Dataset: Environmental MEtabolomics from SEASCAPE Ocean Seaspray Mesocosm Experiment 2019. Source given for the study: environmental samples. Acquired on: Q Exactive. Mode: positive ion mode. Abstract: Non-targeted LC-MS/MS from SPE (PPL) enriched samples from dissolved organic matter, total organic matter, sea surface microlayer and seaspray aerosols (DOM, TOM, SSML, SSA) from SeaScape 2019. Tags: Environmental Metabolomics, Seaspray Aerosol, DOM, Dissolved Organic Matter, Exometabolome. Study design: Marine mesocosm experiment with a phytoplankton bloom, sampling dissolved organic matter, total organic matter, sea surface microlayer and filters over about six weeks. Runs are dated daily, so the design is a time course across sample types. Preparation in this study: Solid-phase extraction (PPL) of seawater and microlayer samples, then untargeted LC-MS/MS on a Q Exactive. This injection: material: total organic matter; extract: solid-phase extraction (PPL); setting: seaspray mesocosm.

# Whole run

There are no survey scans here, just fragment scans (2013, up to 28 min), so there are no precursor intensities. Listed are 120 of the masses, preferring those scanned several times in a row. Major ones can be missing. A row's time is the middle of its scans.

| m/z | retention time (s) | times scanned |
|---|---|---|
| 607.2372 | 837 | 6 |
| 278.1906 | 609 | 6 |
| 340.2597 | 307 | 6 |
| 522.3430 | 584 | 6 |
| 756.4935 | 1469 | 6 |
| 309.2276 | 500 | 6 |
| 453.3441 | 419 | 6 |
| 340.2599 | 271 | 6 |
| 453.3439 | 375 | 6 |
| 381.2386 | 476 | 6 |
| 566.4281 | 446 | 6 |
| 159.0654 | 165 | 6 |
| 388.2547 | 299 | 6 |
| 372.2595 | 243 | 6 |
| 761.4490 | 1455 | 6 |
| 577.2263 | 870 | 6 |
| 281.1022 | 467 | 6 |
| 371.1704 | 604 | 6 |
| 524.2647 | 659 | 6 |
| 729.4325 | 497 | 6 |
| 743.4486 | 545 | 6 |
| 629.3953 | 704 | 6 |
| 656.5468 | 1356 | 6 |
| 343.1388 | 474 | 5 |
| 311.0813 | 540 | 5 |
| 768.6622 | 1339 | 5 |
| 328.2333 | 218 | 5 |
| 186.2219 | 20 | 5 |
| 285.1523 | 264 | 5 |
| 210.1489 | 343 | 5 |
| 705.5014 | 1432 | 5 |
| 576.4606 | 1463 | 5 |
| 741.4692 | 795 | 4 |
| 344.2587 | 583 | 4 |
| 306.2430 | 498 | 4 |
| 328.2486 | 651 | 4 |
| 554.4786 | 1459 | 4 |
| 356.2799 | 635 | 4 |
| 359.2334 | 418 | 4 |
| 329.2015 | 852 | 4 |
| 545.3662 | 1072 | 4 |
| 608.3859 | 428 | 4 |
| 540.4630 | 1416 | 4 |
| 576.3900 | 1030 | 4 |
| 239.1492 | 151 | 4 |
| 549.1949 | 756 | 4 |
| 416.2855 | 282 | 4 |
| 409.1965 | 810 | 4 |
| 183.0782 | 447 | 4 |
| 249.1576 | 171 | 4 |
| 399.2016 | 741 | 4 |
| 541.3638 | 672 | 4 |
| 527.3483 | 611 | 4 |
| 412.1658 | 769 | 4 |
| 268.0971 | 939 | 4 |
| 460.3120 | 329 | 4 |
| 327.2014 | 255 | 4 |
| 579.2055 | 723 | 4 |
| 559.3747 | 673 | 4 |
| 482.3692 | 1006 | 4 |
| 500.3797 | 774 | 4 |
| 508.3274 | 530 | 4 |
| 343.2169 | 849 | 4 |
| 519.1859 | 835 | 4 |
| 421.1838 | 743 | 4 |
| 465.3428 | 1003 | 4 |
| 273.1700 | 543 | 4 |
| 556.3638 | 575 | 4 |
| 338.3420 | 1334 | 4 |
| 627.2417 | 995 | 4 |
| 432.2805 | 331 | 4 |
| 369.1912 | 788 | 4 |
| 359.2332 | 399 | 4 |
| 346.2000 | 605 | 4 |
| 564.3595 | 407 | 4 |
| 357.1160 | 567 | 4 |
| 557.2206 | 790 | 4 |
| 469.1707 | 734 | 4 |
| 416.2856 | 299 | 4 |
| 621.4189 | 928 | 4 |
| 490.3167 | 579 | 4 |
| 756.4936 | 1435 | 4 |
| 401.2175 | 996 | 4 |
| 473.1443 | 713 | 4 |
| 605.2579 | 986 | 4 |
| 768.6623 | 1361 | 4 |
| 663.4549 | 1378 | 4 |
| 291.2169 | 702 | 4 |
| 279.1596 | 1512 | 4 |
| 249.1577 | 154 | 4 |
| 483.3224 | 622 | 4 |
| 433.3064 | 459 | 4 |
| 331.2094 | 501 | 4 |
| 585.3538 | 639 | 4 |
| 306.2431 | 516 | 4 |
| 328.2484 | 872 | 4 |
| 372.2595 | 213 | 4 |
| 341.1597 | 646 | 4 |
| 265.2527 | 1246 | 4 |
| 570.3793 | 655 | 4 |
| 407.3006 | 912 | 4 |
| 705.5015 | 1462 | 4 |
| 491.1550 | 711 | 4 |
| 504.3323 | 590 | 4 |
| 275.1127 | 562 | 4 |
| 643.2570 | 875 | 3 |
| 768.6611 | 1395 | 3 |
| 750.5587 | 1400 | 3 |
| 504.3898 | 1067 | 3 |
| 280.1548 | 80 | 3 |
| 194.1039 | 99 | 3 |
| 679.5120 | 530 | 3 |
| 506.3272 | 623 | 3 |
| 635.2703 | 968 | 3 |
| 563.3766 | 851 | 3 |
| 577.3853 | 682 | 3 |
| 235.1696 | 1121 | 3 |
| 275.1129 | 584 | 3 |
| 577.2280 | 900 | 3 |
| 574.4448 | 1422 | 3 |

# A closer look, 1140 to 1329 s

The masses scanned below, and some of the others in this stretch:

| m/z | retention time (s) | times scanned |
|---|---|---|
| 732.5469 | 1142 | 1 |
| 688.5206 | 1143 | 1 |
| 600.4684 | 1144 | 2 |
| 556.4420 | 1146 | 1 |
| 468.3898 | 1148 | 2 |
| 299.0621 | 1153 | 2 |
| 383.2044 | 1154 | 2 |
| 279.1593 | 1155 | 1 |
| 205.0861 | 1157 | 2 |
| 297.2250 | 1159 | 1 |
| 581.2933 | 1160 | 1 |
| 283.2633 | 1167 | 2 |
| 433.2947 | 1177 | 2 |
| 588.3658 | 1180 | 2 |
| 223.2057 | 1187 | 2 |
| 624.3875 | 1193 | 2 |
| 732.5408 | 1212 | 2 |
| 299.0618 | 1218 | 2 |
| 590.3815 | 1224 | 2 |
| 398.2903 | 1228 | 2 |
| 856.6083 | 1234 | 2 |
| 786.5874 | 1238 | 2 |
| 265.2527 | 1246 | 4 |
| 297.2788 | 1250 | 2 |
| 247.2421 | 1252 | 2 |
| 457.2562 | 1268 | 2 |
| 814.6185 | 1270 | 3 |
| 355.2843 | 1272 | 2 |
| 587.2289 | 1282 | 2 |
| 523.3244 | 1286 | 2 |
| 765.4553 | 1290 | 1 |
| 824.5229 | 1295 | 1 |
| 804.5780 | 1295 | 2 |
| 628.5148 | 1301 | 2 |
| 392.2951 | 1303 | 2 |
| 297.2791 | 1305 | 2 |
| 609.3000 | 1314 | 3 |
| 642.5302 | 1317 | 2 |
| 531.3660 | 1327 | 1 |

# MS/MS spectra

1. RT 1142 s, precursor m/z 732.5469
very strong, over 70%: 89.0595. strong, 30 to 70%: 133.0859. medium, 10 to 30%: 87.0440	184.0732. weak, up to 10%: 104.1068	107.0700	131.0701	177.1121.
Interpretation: [M+NH4]+ of C36H74O13; a weak lead is CCCCCCCCCCCCOCCOCCOCCOCCOCCOCCOCCOCCOCCOCCOCCOCCO or something close to it. Estimated probability 0.59. Class: Organooxygen compounds.
Peaks:
- 87.0440 C4H7O2+
- 89.0595 C4H9O2+
- 107.0700 C4H11O3+
- 133.0859 C6H13O3+
- 177.1121 C8H17O4+

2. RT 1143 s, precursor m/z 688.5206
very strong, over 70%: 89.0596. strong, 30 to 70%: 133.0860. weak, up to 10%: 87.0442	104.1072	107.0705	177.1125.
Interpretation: Ion C34H74NO12+, likely [M+NH4]+ of C34H70O12; structure open. Estimated probability 0.87. Class: Organooxygen compounds.
Peaks:
- 87.0442 C4H7O2+
- 89.0596 C4H9O2+
- 107.0705 C4H11O3+
- 133.0860 C6H13O3+
- 177.1125 C8H17O4+
Possible structures for C34H70O12 [M+NH4]+ (probability):
- CCCCCCCCCCCCOCCOCCOCCOCCOCCOCCOCCOCCOCCOCCOCCO: 0.36
- CCCCCCCCCCC(C)OCCOCCOCCOCCOCCOCCOCCOCCOCCOCCOCCO (in silico): 0.04
- other: 0.60

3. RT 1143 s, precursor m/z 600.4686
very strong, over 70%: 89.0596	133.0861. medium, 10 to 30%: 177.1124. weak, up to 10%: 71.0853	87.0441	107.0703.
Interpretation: Likely Polidocanol, CCCCCCCCCCCCOCCOCCOCCOCCOCCOCCOCCOCCOCCO or a close isomer (C30H62O10, [M+NH4]+). Estimated probability 0.84. Class: Organooxygen compounds.
Peaks:
- 87.0441 C4H7O2+
- 89.0596 C4H9O2+
- 107.0703 C4H11O3+
- 133.0861 C6H13O3+
- 177.1124 C8H17O4+

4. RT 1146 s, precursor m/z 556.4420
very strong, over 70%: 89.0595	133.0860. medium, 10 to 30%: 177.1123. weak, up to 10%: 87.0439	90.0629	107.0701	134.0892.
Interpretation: Likely Octaethylene glycol monododecyl ether, CCCCCCCCCCCCOCCOCCOCCOCCOCCOCCOCCOCCO or a close isomer (C28H58O9, [M+NH4]+). Estimated probability 0.71. Class: Organooxygen compounds.
Peaks:
- 87.0439 C4H7O2+
- 89.0595 C4H9O2+
- 107.0701 C4H11O3+
- 133.0860 C6H13O3+
- 177.1123 C8H17O4+

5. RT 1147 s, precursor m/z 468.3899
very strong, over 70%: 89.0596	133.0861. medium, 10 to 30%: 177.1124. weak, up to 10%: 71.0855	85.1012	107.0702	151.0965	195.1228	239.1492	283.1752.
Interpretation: Ion C24H54NO7+, likely [M+NH4]+ of C24H50O7; structure open. Estimated probability 0.83. Class: Organooxygen compounds.
Peaks:
- 107.0702 C4H11O3+
- 195.1228 C8H19O5+
- 239.1492 C10H23O6+
- 283.1752 C12H27O7+
Possible structures for C24H50O7 [M+NH4]+ (probability):
- Hexaethylene glycol monododecyl ether, CCCCCCCCCCCCOCCOCCOCCOCCOCCOCCO: 0.38
- CCCCCCCCCCC(C)OCCOCCOCCOCCOCCOCCO (in silico): 0.05
- other: 0.57

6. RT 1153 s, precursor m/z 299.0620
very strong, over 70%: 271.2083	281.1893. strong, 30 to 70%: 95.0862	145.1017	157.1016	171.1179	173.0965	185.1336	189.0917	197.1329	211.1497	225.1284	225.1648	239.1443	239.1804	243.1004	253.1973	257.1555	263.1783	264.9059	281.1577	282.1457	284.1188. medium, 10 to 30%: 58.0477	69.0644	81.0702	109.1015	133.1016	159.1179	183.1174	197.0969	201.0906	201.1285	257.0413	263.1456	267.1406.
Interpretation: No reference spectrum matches. No confident formula. By mass alone: 81.0702 C6H9+.

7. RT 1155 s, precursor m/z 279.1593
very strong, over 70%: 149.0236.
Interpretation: [M+H]+ of C16H22O4; a weak lead is Dibutyl phthalate, CCCCOC(=O)c1ccccc1C(=O)OCCCC or something close to it. Estimated probability 0.50. Class: Benzene and substituted derivatives.
Peaks:
- 149.0236 C8H5O3+

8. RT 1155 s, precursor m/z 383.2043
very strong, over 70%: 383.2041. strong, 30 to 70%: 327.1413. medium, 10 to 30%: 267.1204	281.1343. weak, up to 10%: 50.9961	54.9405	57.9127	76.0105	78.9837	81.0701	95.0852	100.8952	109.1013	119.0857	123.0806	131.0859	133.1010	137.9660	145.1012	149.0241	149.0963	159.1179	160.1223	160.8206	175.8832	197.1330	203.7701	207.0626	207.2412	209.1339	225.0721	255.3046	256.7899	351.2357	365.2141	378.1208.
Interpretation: [M+Na]+ of C18H32O7; best candidate, uncertain: Tributyl citrate, CCCCOC(=O)CC(O)(CC(=O)OCCCC)C(=O)OCCCC. Estimated probability 0.58. Class: Carboxylic acids and derivatives.
Peaks:
- 81.0701 C6H9+
- 95.0852 C7H11+
- 109.1013 C8H13+
- 119.0857 C9H11+
- 123.0806 C8H11O+
- 131.0859 C10H11+
- 133.1010 C10H13+
- 145.1012 C11H13+
- 149.0241 C8H5O3+
- 149.0963 C10H13O+
- 159.1179 C12H15+
- 197.1330 C15H17+
- 207.0626 C9H12NaO4+
- 267.1204 C12H20NaO5+
- 327.1413 C14H24NaO7+ (C4H8 lost)
- 383.2041 precursor
Possible structures for C18H32O7 [M+Na]+ (probability):
- Tributyl citrate, CCCCOC(=O)CC(O)(CC(=O)OCCCC)C(=O)OCCCC: 0.58
- other: 0.42

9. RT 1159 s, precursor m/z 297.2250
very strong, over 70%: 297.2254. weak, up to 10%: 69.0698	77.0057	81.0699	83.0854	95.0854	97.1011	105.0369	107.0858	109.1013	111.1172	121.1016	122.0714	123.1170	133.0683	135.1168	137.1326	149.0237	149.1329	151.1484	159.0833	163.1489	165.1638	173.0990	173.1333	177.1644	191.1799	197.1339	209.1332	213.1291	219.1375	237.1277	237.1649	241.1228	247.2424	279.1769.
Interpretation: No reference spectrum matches. No confident formula. By mass alone: 165.1638 C12H21+, 151.1484 C11H19+, 149.1329 C11H17+, 137.1326 C10H17+, 135.1168 C10H15+, 123.1170 C9H15+, 121.1016 C9H13+, 111.1172 C8H15+, 109.1013 C8H13+, 107.0858 C8H11+, 97.1011 C7H13+, 95.0854 C7H11+, 83.0854 C6H11+, 81.0699 C6H9+, 69.0698 C5H9+.

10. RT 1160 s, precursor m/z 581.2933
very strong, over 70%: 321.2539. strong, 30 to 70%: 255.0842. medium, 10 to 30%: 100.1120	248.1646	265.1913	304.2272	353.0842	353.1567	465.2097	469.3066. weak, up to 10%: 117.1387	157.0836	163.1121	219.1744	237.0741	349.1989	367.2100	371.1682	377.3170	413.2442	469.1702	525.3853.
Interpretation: The ion is C28H46NaO11+. A better scan would help confirm this.

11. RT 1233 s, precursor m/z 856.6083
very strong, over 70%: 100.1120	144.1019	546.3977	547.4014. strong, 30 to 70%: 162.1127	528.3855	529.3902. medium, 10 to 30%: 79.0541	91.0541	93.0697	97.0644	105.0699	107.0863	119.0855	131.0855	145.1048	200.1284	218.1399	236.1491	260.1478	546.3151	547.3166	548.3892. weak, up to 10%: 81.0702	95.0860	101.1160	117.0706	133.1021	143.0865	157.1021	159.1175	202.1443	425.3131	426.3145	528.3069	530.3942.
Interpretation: Lipid: DGTS 44:12 (C54H81NO7, [M+H]+).
Peaks:
- 79.0541 C6H7+
- 81.0702 C6H9+
- 91.0541 C7H7+
- 93.0697 C7H9+
- 95.0860 C7H11+
- 97.0644 C6H9O+
- 100.1120 C6H14N+
- 105.0699 C8H9+
- 107.0863 C8H11+
- 117.0706 C9H9+
- 119.0855 C9H11+
- 131.0855 C10H11+
- 133.1021 C10H13+
- 143.0865 C11H11+
- 144.1019 C7H14NO2+
- 157.1021 C12H13+
- 159.1175 C12H15+
- 162.1127 C7H16NO3+
- 200.1284 C10H18NO3+
- 202.1443 C10H20NO3+
- 236.1491 C10H22NO5+
- 426.3145 C31H40N+
- 528.3855 C36H50NO2+
- 529.3902 C33H53O5+
- 547.4014 C33H55O6+
- 548.3892 C39H50NO+

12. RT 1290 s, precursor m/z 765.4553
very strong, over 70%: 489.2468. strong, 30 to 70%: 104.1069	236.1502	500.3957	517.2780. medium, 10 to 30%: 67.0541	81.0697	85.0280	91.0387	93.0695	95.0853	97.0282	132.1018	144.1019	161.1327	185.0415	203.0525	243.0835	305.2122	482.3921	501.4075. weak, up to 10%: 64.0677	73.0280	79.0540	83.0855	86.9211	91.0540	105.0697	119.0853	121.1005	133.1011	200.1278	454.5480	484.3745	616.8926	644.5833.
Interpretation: Tentative composition C43H66NaO10+. Estimated probability 0.57.
Peaks:
- 67.0541 C5H7+
- 73.0280 C3H5O2+
- 79.0540 C6H7+
- 81.0697 C6H9+
- 83.0855 C6H11+
- 85.0280 C4H5O2+
- 91.0387 C3H7O3+
- 91.0540 C7H7+
- 93.0695 C7H9+
- 95.0853 C7H11+
- 97.0282 C5H5O2+
- 105.0697 C8H9+
- 119.0853 C9H11+
- 121.1005 C9H13+
- 133.1011 C10H13+
- 161.1327 C12H17+
- 185.0415 C6H10NaO5+
- 203.0525 C6H12NaO6+
- 243.0835 C9H16NaO6+
- 305.2122 C19H29O3+
- 482.3921 C36H50+•
- 489.2468 C25H38NaO8+
- 501.4075 C34H54NaO+
- 517.2780 C27H42NaO8+

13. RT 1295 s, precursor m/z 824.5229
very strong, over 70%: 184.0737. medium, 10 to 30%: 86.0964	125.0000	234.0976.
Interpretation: PC 40:11, C48H74NO8P, [M+H]+; phosphatidylcholine by its class-specific fragments.
Peaks:
- 86.0964 C5H12N+
- 125.0000 C2H6O4P+
- 184.0737 C5H15NO4P+

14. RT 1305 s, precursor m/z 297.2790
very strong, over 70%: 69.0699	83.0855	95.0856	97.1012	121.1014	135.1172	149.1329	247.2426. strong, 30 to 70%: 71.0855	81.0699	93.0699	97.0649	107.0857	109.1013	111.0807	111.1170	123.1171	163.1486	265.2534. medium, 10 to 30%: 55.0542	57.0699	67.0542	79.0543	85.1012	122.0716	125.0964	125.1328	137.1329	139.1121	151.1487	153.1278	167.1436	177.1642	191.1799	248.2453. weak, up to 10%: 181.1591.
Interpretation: Tentatively the lipid FA 18:1 methyl ester (C19H36O2, [M+H]+). Estimated probability 0.64.
Peaks:
- 55.0542 C4H7+
- 57.0699 C4H9+
- 67.0542 C5H7+
- 69.0699 C5H9+
- 71.0855 C5H11+
- 79.0543 C6H7+
- 81.0699 C6H9+
- 83.0855 C6H11+
- 85.1012 C6H13+
- 93.0699 C7H9+
- 95.0856 C7H11+
- 97.0649 C6H9O+
- 97.1012 C7H13+
- 107.0857 C8H11+
- 109.1013 C8H13+
- 111.0807 C7H11O+
- 111.1170 C8H15+
- 121.1014 C9H13+
- 123.1171 C9H15+
- 125.0964 C8H13O+
- 125.1328 C9H17+
- 135.1172 C10H15+
- 137.1329 C10H17+
- 139.1121 C9H15O+
- 149.1329 C11H17+
- 151.1487 C11H19+
- 153.1278 C10H17O+
- 163.1486 C12H19+
- 167.1436 C11H19O+
- 181.1591 C12H21O+
- 247.2426 C18H31+
- 265.2534 C18H33O+ (CH4O lost)

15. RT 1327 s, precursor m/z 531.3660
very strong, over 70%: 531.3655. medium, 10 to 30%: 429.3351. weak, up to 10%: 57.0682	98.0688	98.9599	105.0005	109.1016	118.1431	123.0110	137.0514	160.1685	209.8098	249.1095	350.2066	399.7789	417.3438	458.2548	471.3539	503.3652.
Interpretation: Tentative composition C30H52NaO6+. Estimated probability 0.82.
Peaks:
- 109.1016 C8H13+
- 249.1095 C12H18NaO4+
- 429.3351 C26H46NaO3+
- 531.3655 precursor

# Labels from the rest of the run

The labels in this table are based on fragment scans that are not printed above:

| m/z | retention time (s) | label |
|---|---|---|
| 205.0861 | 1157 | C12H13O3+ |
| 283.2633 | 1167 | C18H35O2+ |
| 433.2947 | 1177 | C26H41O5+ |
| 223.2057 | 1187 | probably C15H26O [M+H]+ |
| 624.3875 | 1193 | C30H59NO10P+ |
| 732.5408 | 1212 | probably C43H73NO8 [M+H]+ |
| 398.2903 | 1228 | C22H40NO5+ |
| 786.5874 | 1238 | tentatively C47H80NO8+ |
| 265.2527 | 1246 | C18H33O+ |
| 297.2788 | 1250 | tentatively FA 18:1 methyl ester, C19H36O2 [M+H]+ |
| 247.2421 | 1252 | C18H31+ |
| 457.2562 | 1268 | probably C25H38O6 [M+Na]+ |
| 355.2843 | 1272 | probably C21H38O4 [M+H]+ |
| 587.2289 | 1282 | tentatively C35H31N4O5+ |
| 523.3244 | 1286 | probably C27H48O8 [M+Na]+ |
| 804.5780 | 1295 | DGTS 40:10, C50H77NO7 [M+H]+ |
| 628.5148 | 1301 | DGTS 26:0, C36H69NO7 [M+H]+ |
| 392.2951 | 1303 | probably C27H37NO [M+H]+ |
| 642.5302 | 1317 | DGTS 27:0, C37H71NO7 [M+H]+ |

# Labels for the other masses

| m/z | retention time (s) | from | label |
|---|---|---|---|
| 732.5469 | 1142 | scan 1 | tentatively CCCCCCCCCCCCOCCOCCOCCOCCOCCOCCOCCOCCOCCOCCOCCOCCO or an isomer, C36H74O13 [M+NH4]+, usually a lab contaminant |
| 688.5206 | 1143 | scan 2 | probably C34H70O12 [M+NH4]+ |
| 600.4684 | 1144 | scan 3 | likely Polidocanol or an isomer, C30H62O10 [M+NH4]+, usually a lab contaminant |
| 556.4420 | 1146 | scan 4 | likely Octaethylene glycol monododecyl ether or an isomer, C28H58O9 [M+NH4]+, usually a lab contaminant |
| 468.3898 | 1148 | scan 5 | probably C24H50O7 [M+NH4]+ |
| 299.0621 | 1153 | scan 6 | unassigned |
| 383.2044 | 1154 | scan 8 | tentatively Tributyl citrate, C18H32O7 [M+Na]+, usually a lab contaminant |
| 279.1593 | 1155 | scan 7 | tentatively Dibutyl phthalate or an isomer, C16H22O4 [M+H]+, usually a lab contaminant |
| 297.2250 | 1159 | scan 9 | unassigned |
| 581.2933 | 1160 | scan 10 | probably C28H46NaO11+ |
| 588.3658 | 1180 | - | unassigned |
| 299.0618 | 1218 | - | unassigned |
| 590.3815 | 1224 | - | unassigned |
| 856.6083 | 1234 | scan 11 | DGTS 44:12, C54H81NO7 [M+H]+ |
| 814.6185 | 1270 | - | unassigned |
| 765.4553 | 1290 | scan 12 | tentatively C43H66NaO10+ |
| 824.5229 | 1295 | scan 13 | PC 40:11, C48H74NO8P [M+H]+ |
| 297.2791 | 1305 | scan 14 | tentatively FA 18:1 methyl ester, C19H36O2 [M+H]+ |
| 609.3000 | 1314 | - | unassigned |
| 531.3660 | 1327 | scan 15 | tentatively C30H52NaO6+ |